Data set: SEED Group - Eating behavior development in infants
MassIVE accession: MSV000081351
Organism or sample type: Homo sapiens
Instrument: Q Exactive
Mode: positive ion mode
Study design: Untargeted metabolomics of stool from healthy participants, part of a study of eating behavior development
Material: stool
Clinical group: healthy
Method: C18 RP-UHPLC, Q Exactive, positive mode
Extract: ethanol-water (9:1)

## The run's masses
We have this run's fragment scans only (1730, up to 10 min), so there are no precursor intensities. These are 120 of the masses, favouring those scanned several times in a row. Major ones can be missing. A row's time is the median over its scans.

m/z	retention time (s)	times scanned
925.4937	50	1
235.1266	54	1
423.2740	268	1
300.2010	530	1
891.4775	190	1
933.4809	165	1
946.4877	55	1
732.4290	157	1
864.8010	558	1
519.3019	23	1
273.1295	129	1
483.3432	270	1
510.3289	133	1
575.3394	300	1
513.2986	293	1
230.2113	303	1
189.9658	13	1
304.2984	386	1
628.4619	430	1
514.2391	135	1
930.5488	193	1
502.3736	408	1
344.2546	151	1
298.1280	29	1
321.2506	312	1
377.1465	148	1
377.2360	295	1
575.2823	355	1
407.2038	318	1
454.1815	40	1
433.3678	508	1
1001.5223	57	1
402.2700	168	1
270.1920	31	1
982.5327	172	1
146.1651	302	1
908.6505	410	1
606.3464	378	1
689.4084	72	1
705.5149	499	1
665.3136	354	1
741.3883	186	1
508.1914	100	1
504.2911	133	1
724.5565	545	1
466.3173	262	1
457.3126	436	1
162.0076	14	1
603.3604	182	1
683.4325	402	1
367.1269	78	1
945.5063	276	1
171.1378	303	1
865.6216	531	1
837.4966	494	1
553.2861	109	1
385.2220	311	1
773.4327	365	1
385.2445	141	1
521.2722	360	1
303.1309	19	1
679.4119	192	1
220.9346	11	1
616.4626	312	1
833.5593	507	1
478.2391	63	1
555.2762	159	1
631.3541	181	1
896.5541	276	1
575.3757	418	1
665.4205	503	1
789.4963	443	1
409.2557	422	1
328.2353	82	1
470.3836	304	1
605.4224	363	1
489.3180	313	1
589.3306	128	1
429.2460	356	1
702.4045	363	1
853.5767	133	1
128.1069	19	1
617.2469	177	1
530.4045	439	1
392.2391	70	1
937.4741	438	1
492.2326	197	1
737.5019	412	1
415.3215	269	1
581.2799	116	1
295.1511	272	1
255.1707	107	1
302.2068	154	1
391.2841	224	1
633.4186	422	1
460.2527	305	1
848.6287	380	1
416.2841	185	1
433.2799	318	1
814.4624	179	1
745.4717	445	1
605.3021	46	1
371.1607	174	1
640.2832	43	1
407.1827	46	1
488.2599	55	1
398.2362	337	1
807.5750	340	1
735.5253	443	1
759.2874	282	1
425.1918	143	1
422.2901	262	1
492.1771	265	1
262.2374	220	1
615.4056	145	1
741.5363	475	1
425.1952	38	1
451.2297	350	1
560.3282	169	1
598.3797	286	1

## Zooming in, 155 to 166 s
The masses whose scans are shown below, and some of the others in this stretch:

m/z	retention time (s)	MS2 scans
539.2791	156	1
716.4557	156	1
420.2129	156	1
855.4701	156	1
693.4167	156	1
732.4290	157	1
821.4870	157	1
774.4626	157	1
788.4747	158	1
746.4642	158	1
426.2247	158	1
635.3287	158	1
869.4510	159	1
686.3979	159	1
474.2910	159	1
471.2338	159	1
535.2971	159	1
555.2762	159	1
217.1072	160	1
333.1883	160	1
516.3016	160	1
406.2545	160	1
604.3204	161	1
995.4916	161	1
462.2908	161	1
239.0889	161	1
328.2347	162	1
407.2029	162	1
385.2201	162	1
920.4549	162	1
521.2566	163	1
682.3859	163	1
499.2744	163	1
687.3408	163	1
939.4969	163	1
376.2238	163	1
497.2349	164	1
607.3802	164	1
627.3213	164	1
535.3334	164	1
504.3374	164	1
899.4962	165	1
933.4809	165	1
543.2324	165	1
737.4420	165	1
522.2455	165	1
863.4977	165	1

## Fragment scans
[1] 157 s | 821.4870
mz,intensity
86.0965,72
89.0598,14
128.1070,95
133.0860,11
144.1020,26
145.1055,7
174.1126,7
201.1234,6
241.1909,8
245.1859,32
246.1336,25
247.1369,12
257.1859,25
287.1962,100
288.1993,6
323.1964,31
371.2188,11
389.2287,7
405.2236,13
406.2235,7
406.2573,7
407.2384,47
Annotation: Small ions: 174.1126 C8H16NO3+, 144.1020 C7H14NO2+, 128.1070 C7H14NO+, 89.0598 C4H9O2+, 86.0965 C5H12N+.

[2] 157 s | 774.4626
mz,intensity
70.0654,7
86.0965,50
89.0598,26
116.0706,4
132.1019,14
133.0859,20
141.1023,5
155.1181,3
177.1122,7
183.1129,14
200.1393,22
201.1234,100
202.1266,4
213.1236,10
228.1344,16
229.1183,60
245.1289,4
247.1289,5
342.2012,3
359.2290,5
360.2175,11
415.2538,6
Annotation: Small ions: 132.1019 C6H14NO2+, 89.0598 C4H9O2+, 86.0965 C5H12N+, 70.0654 C4H8N+.

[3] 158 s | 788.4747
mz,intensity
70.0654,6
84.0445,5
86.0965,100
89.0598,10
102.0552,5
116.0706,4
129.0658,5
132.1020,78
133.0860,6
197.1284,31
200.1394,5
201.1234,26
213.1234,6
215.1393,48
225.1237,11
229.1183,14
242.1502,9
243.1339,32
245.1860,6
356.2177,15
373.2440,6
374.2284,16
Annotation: Small ions: 132.1020 C6H14NO2+, 89.0598 C4H9O2+, 86.0965 C5H12N+, 70.0654 C4H8N+.

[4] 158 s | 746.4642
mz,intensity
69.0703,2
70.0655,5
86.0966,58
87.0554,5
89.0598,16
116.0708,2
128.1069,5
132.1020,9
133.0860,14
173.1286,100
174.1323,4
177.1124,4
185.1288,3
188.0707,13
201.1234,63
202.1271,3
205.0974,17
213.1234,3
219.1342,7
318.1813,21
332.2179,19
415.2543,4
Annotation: Small ions: 173.1286 C8H17N2O2+, 132.1020 C6H14NO2+, 89.0598 C4H9O2+, 87.0554 C3H7N2O+, 86.0966 C5H12N+.

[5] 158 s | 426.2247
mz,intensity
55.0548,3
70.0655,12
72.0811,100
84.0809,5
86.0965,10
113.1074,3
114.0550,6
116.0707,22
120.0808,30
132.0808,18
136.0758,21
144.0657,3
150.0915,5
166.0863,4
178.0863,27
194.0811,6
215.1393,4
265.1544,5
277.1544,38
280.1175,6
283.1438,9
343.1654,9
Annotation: Small ions: 136.0758 C8H10NO+, 132.0808 C9H10N+, 120.0808 C8H10N+, 116.0707 C5H10NO2+, 114.0550 C5H8NO2+, 86.0965 C5H12N+, 72.0811 C4H10N+, 70.0655 C4H8N+.

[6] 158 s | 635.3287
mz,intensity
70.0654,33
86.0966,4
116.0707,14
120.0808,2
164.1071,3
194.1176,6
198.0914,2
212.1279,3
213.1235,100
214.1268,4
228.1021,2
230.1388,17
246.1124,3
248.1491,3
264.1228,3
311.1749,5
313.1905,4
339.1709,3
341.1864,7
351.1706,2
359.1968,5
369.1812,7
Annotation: Ion C31H47N4O10+, likely [M+H]+ of C31H46N4O10; structure open. (p = 0.83).
Chance of each structure for C31H46N4O10 [M+H]+:
  11% CC(C)CC(NCC(=O)C(O)C(O)C(O)CO)C(=O)NC(Cc1ccccc1)C(=O)N1CCCC1C(=O)N1CCCC1C(=O)O (in silico)
  89% none of these
Peak formulas, by exact mass:
  70.0654 = C4H8N+
  116.0707 = C5H10NO2+
  194.1176 = C11H16NO2+
  213.1235 = C10H17N2O3+
  230.1388 = C11H20NO4+
  311.1749 = C19H23N2O2+
  341.1864 = C20H25N2O3+
  359.1968 = C20H27N2O4+
  369.1812 = C21H25N2O4+

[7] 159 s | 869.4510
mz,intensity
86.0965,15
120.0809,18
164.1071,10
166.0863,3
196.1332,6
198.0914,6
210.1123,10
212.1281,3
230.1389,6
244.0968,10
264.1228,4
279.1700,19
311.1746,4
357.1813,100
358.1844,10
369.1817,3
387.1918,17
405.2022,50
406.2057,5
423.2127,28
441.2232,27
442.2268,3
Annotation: Small ions: 164.1071 C10H14NO+, 120.0809 C8H10N+, 86.0965 C5H12N+.

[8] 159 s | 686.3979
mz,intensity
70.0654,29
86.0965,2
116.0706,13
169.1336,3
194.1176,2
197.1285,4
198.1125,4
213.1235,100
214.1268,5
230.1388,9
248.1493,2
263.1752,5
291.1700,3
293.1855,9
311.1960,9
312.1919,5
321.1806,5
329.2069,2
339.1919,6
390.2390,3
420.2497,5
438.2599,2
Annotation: Small ions: 116.0706 C5H10NO2+, 70.0654 C4H8N+.

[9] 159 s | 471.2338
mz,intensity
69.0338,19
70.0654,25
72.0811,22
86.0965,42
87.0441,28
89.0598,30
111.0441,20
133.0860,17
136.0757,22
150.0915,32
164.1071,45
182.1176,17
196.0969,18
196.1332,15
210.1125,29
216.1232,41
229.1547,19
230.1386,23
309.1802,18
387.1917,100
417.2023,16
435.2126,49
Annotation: Mass differences fit 2 H2O to 435.2126, 3 H2O to 417.2023, C6H10O5 to 309.1802. Candidate ion formulas, none certain: C22H35N2O9+, score 0.67. Top candidate: [M+H]+ of C22H34N2O9. Under C22H35N2O9+: fragments: 435.2126 C22H31N2O7+, 417.2023 C22H29N2O6+, 387.1917 C21H27N2O5+, 309.1802 C16H25N2O4+, 230.1386 C11H20NO4+, 229.1547 C11H21N2O3+, 216.1232 C10H18NO4+, 210.1125 C11H16NO3+, 196.1332 C11H18NO2+, 196.0969 C10H14NO3+, 182.1176 C10H16NO2+, 164.1071 C10H14NO+, 150.0915 C9H12NO+, 136.0757 C8H10NO+, 111.0441 C6H7O2+, 89.0598 C4H9O2+, 87.0441 C4H7O2+, 86.0965 C5H12N+, 72.0811 C4H10N+, 70.0654 C4H8N+, 69.0338 C4H5O+.

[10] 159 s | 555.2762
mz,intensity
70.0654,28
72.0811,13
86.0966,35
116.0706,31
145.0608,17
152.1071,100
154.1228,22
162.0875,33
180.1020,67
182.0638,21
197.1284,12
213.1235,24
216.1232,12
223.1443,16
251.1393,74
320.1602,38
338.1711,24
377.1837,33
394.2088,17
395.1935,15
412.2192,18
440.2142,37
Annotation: Small ions: 154.1228 C9H16NO+, 152.1071 C9H14NO+, 145.0608 C5H9N2O3+, 116.0706 C5H10NO2+, 86.0966 C5H12N+, 72.0811 C4H10N+, 70.0654 C4H8N+.

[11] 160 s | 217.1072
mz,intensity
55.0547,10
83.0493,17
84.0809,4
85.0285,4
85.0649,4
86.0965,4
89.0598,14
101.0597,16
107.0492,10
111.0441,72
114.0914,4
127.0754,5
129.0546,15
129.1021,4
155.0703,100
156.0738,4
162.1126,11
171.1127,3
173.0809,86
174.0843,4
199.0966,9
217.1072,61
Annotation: [M+H]+ of C10H16O5; best candidate, uncertain: Lactone G (AA-DEG), O=C1CCCCC(=O)OCCOCCO1. (p = 0.61).
Chance of each structure for C10H16O5 [M+H]+:
  61% Lactone G (AA-DEG), O=C1CCCCC(=O)OCCOCCO1
  39% none of these
Peak formulas, by exact mass:
  55.0547 = C4H7+
  83.0493 = C5H7O+
  85.0649 = C5H9O+
  89.0598 = C4H9O2+
  101.0597 = C5H9O2+
  107.0492 = C7H7O+
  111.0441 = C6H7O2+
  127.0754 = C7H11O2+ (C3H6O3 lost)
  129.0546 = C6H9O3+ (C4H8O2 lost)
  155.0703 = C8H11O3+ (C2H6O2 lost)
  173.0809 = C8H13O4+ (C2H4O lost)
  199.0966 = C10H15O4+ (H2O lost)
  217.1072 = C10H17O5+ precursor

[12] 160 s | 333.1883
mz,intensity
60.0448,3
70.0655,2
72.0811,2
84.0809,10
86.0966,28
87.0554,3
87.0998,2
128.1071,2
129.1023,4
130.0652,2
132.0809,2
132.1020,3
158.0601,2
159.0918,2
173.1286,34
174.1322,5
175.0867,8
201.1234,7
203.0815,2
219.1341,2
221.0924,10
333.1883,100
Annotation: Small ions: 173.1286 C8H17N2O2+, 132.1020 C6H14NO2+, 132.0809 C9H10N+, 130.0652 C9H8N+, 129.1023 C6H13N2O+, 128.1071 C7H14NO+, 87.0554 C3H7N2O+, 86.0966 C5H12N+, 84.0809 C5H10N+, 72.0811 C4H10N+, 70.0655 C4H8N+, 60.0448 C2H6NO+. Candidate ion formulas, none certain: C12H25N6O5+, score 0.09.

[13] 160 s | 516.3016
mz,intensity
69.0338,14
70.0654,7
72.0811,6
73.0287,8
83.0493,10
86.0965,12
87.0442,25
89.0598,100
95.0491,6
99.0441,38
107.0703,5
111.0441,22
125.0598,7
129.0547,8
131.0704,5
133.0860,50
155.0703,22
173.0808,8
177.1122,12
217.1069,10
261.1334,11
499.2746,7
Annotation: Tentative composition C22H46NO12+. (p = 0.69).
Chance of each structure for C22H42O12 [M+NH4]+:
  28% OCCOCCOCCOCCOC1COC2C(OCCOCCOCCOCCO)COC12
  6% O=C(CCCCC(=O)OCCOCCOCCOCCO)OCCOCCOCCOCCO
  3% OCCOCCOCCOCCOCCOC1COC2C(OCCOCCOCCO)COC12 (in silico)
  63% none of these
Peak formulas, by exact mass:
  69.0338 = C4H5O+
  73.0287 = C3H5O2+
  83.0493 = C5H7O+
  87.0442 = C4H7O2+
  89.0598 = C4H9O2+
  95.0491 = C6H7O+
  99.0441 = C5H7O2+
  107.0703 = C4H11O3+
  111.0441 = C6H7O2+
  125.0598 = C7H9O2+
  129.0547 = C6H9O3+
  131.0704 = C6H11O3+
  155.0703 = C8H11O3+
  173.0808 = C8H13O4+
  177.1122 = C8H17O4+
  217.1069 = C10H17O5+
  261.1334 = C12H21O6+
  499.2746 = C22H43O12+ (NH3 lost)

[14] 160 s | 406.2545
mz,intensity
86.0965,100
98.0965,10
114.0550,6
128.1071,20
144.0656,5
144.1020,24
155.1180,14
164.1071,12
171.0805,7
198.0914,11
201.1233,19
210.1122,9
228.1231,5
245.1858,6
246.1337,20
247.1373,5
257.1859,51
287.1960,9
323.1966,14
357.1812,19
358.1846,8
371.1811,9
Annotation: Tentative composition C18H36N3O7+. (p = 0.50).
Peak formulas, by exact mass:
  86.0965 = C5H12N+
  98.0965 = C6H12N+
  114.0550 = C5H8NO2+
  128.1071 = C7H14NO+
  144.0656 = C6H10NO3+
  144.1020 = C7H14NO2+
  155.1180 = C8H15N2O+
  164.1071 = C10H14NO+
  171.0805 = C12H11O+
  198.0914 = C13H12NO+
  201.1233 = C9H17N2O3+
  210.1122 = C11H16NO3+
  228.1231 = C11H18NO4+
  245.1858 = C12H25N2O3+
  246.1337 = C11H20NO5+
  257.1859 = C13H25N2O3+
  287.1960 = C14H27N2O4+
  323.1966 = C17H27N2O4+

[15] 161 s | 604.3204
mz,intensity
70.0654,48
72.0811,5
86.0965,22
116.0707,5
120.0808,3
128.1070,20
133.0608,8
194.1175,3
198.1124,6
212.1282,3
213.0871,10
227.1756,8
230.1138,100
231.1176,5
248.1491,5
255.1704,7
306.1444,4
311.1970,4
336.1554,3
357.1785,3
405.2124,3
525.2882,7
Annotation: Tentative composition C26H46N5O11+. (p = 0.66).
Peak formulas, by exact mass:
  70.0654 = C4H8N+
  72.0811 = C4H10N+
  86.0965 = C5H12N+
  116.0707 = C5H10NO2+
  128.1070 = C7H14NO+
  133.0608 = C4H9N2O3+
  198.1124 = C10H16NO3+
  213.0871 = C9H13N2O4+
  227.1756 = C12H23N2O2+
  230.1138 = C9H16N3O4+
  248.1491 = C11H22NO5+
  255.1704 = C13H23N2O3+

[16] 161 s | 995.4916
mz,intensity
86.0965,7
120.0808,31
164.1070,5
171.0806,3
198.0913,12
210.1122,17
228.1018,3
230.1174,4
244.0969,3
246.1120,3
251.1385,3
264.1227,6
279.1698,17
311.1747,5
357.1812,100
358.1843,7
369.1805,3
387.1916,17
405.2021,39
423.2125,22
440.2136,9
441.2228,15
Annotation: Small ions: 120.0808 C8H10N+, 86.0965 C5H12N+.

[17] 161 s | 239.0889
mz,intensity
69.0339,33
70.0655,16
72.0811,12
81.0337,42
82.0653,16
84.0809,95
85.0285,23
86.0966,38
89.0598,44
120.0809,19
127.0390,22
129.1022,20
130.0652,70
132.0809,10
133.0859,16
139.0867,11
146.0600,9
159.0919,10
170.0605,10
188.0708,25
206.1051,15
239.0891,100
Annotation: Elutes with scan 11, and the two masses fit one molecule, C10H16O5, as [M+H]+ there and [M+Na]+ here. From this scan alone: Small ions: 159.0919 C10H11N2+, 132.0809 C9H10N+, 130.0652 C9H8N+, 129.1022 C6H13N2O+, 127.0390 C6H7O3+, 120.0809 C8H10N+, 89.0598 C4H9O2+, 86.0966 C5H12N+, 85.0285 C4H5O2+, 84.0809 C5H10N+, 82.0653 C5H8N+, 81.0337 C5H5O+, 72.0811 C4H10N+, 70.0655 C4H8N+, 69.0339 C4H5O+.

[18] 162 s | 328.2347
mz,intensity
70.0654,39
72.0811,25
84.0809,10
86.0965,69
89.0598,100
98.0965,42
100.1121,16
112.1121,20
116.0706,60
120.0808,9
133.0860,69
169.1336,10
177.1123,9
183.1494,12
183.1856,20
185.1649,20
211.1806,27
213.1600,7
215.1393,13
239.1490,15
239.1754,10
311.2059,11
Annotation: Tentative composition C14H34NO7+. A better scan would help confirm this. (p = 0.76).
Peak formulas, by exact mass:
  89.0598 = C4H9O2+
  177.1123 = C8H17O4+
  239.1490 = C10H23O6+ (C4H11NO lost)
  311.2059 = C14H31O7+ (NH3 lost)

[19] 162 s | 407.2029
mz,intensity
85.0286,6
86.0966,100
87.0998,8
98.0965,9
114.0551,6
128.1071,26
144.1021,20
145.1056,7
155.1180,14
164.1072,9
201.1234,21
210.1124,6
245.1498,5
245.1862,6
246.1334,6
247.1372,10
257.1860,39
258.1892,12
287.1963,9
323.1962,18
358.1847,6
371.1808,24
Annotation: Mass differences fit 2 H2O to 371.1808. Small ions: 164.1072 C10H14NO+, 155.1180 C8H15N2O+, 144.1021 C7H14NO2+, 128.1071 C7H14NO+, 114.0551 C5H8NO2+, 98.0965 C6H12N+, 86.0966 C5H12N+, 85.0286 C4H5O2+. Candidate ion formulas, none certain: C17H31N2O9+, score 0.40.

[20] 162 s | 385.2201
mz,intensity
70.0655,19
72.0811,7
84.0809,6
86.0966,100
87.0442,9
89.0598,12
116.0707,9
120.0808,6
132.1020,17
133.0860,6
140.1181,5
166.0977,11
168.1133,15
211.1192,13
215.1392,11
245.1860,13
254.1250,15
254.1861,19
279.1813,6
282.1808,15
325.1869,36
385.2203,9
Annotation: Tentative composition C16H29N6O5+. (p = 0.50).
Peak formulas, by exact mass:
  70.0655 = C4H8N+
  72.0811 = C4H10N+
  84.0809 = C5H10N+
  86.0966 = C5H12N+
  87.0442 = C4H7O2+
  89.0598 = C4H9O2+
  116.0707 = C5H10NO2+
  120.0808 = C8H10N+
  132.1020 = C6H14NO2+
  140.1181 = C7H14N3+
  166.0977 = C8H12N3O+
  168.1133 = C8H14N3O+
  211.1192 = C9H15N4O2+
  215.1392 = C10H19N2O3+
  245.1860 = C12H25N2O3+
  254.1250 = C10H16N5O3+
  254.1861 = C13H24N3O2+
  279.1813 = C14H23N4O2+
  282.1808 = C14H24N3O3+
  325.1869 = C15H25N4O4+ (CH4N2O lost)
  385.2203 = C16H29N6O5+ precursor

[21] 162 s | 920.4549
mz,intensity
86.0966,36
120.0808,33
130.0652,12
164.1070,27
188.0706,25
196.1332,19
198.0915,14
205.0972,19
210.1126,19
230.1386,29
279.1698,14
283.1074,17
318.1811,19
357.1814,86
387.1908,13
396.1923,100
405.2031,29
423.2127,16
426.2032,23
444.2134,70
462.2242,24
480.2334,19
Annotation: Tentative composition C50H62N7O10+. (p = 0.57).
Peak formulas, by exact mass:
  86.0966 = C5H12N+
  120.0808 = C8H10N+
  130.0652 = C9H8N+
  164.1070 = C10H14NO+
  188.0706 = C11H10NO2+
  196.1332 = C11H18NO2+
  198.0915 = C13H12NO+
  205.0972 = C11H13N2O2+
  210.1126 = C11H16NO3+
  230.1386 = C11H20NO4+
  279.1698 = C15H23N2O3+
  283.1074 = C16H15N2O3+
  318.1811 = C17H24N3O3+

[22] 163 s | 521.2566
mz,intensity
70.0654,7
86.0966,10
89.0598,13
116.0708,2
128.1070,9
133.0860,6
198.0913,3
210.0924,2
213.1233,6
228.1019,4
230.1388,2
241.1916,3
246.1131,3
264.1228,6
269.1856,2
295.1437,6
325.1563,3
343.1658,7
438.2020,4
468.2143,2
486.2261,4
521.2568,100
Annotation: Small ions: 128.1070 C7H14NO+, 116.0708 C5H10NO2+, 89.0598 C4H9O2+, 86.0966 C5H12N+, 70.0654 C4H8N+.

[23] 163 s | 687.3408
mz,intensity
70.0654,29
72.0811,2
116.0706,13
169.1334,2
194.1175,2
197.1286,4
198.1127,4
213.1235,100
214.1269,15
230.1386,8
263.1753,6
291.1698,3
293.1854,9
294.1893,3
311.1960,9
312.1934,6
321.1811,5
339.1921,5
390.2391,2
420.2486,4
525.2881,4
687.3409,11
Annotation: Small ions: 116.0706 C5H10NO2+, 70.0654 C4H8N+.

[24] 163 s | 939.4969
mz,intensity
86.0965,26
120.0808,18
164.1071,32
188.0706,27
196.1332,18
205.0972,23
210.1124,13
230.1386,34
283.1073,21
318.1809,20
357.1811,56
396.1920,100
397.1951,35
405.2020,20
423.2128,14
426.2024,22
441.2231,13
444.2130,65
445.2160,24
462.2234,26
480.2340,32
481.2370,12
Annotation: Small ions: 164.1071 C10H14NO+, 120.0808 C8H10N+, 86.0965 C5H12N+.

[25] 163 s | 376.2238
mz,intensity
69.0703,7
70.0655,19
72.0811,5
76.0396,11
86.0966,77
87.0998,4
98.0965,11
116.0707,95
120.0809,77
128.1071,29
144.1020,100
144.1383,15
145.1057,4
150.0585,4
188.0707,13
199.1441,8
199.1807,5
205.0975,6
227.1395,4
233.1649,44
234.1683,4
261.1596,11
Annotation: Tentatively Ile-Phe-Pro, CCC(C)C(N)C(=O)NC(Cc1ccccc1)C(=O)N1CCCC1C(=O)O or a related isomer (C20H29N3O4, [M+H]+). (p = 0.51).
Peak formulas, by exact mass:
  69.0703 = C5H9+
  70.0655 = C4H8N+
  72.0811 = C4H10N+
  76.0396 = C2H6NO2+
  86.0966 = C5H12N+
  98.0965 = C6H12N+
  116.0707 = C5H10NO2+
  120.0809 = C8H10N+
  128.1071 = C7H14NO+
  144.1020 = C7H14NO2+
  144.1383 = C8H18NO+
  188.0707 = C11H10NO2+
  199.1441 = C10H19N2O2+
  199.1807 = C11H23N2O+
  205.0975 = C11H13N2O2+
  233.1649 = C14H21N2O+
  261.1596 = C15H21N2O2+

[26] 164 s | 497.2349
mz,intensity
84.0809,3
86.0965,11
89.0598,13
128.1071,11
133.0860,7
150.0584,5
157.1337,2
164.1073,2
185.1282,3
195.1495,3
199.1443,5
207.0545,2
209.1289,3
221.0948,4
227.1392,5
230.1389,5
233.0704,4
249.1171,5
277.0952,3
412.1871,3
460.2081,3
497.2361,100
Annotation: Small ions: 164.1073 C10H14NO+, 157.1337 C8H17N2O+, 128.1071 C7H14NO+, 89.0598 C4H9O2+, 86.0965 C5H12N+, 84.0809 C5H10N+.

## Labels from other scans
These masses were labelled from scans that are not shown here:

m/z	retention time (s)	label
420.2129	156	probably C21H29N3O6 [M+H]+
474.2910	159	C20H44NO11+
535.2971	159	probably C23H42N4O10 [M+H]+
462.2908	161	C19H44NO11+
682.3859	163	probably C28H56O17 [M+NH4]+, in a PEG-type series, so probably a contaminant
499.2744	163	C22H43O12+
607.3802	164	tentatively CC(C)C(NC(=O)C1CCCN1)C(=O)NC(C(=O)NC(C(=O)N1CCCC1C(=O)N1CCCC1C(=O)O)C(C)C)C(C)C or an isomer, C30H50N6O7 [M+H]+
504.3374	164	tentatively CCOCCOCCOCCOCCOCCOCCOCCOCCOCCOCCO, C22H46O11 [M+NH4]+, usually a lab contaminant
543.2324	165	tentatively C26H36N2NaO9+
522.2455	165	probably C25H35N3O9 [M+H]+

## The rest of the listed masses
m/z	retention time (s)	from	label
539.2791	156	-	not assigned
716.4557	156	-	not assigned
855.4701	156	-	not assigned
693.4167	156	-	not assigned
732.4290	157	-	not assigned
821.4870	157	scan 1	not assigned
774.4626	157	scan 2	not assigned
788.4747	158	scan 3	not assigned
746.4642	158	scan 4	not assigned
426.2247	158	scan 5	not assigned
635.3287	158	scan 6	probably C31H46N4O10 [M+H]+
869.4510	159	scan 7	not assigned
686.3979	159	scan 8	not assigned
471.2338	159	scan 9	not assigned
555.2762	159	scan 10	not assigned
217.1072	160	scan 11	tentatively Lactone G (AA-DEG), C10H16O5 [M+H]+, usually a lab contaminant
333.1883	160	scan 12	not assigned
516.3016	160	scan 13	tentatively C22H46NO12+, in a PEG-type series, so probably a contaminant
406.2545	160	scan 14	tentatively C18H36N3O7+
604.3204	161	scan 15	tentatively C26H46N5O11+
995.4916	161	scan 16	not assigned
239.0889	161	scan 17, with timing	probably [M+Na]+ of the molecule that gives 217.1072 (tentatively Lactone G (AA-DEG)), usually a lab contaminant
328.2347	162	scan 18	tentatively C14H34NO7+
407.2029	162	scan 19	not assigned
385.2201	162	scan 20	tentatively C16H29N6O5+
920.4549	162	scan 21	tentatively C50H62N7O10+
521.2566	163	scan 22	not assigned
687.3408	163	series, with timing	probably [M+Na]+ of the molecule that gives 682.3859 (C28H56O17), in a PEG-type series, so probably a contaminant
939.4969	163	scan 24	not assigned
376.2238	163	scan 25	tentatively Ile-Phe-Pro or an isomer, C20H29N3O4 [M+H]+
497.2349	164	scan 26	not assigned
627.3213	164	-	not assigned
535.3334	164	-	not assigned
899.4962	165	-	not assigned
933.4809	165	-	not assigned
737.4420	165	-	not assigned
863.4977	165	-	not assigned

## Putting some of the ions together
- At 160 s, 2 masses probably come from one molecule, tentatively Lactone G (AA-DEG) (C10H16O5), usually a lab contaminant: 217.1072 [M+H]+ and 239.0889 [M+Na]+.
- At 163 s, 2 masses probably come from one molecule, C28H56O17, in a PEG-type series, so probably a contaminant: 682.3859 [M+NH4]+ and 687.3408 [M+Na]+.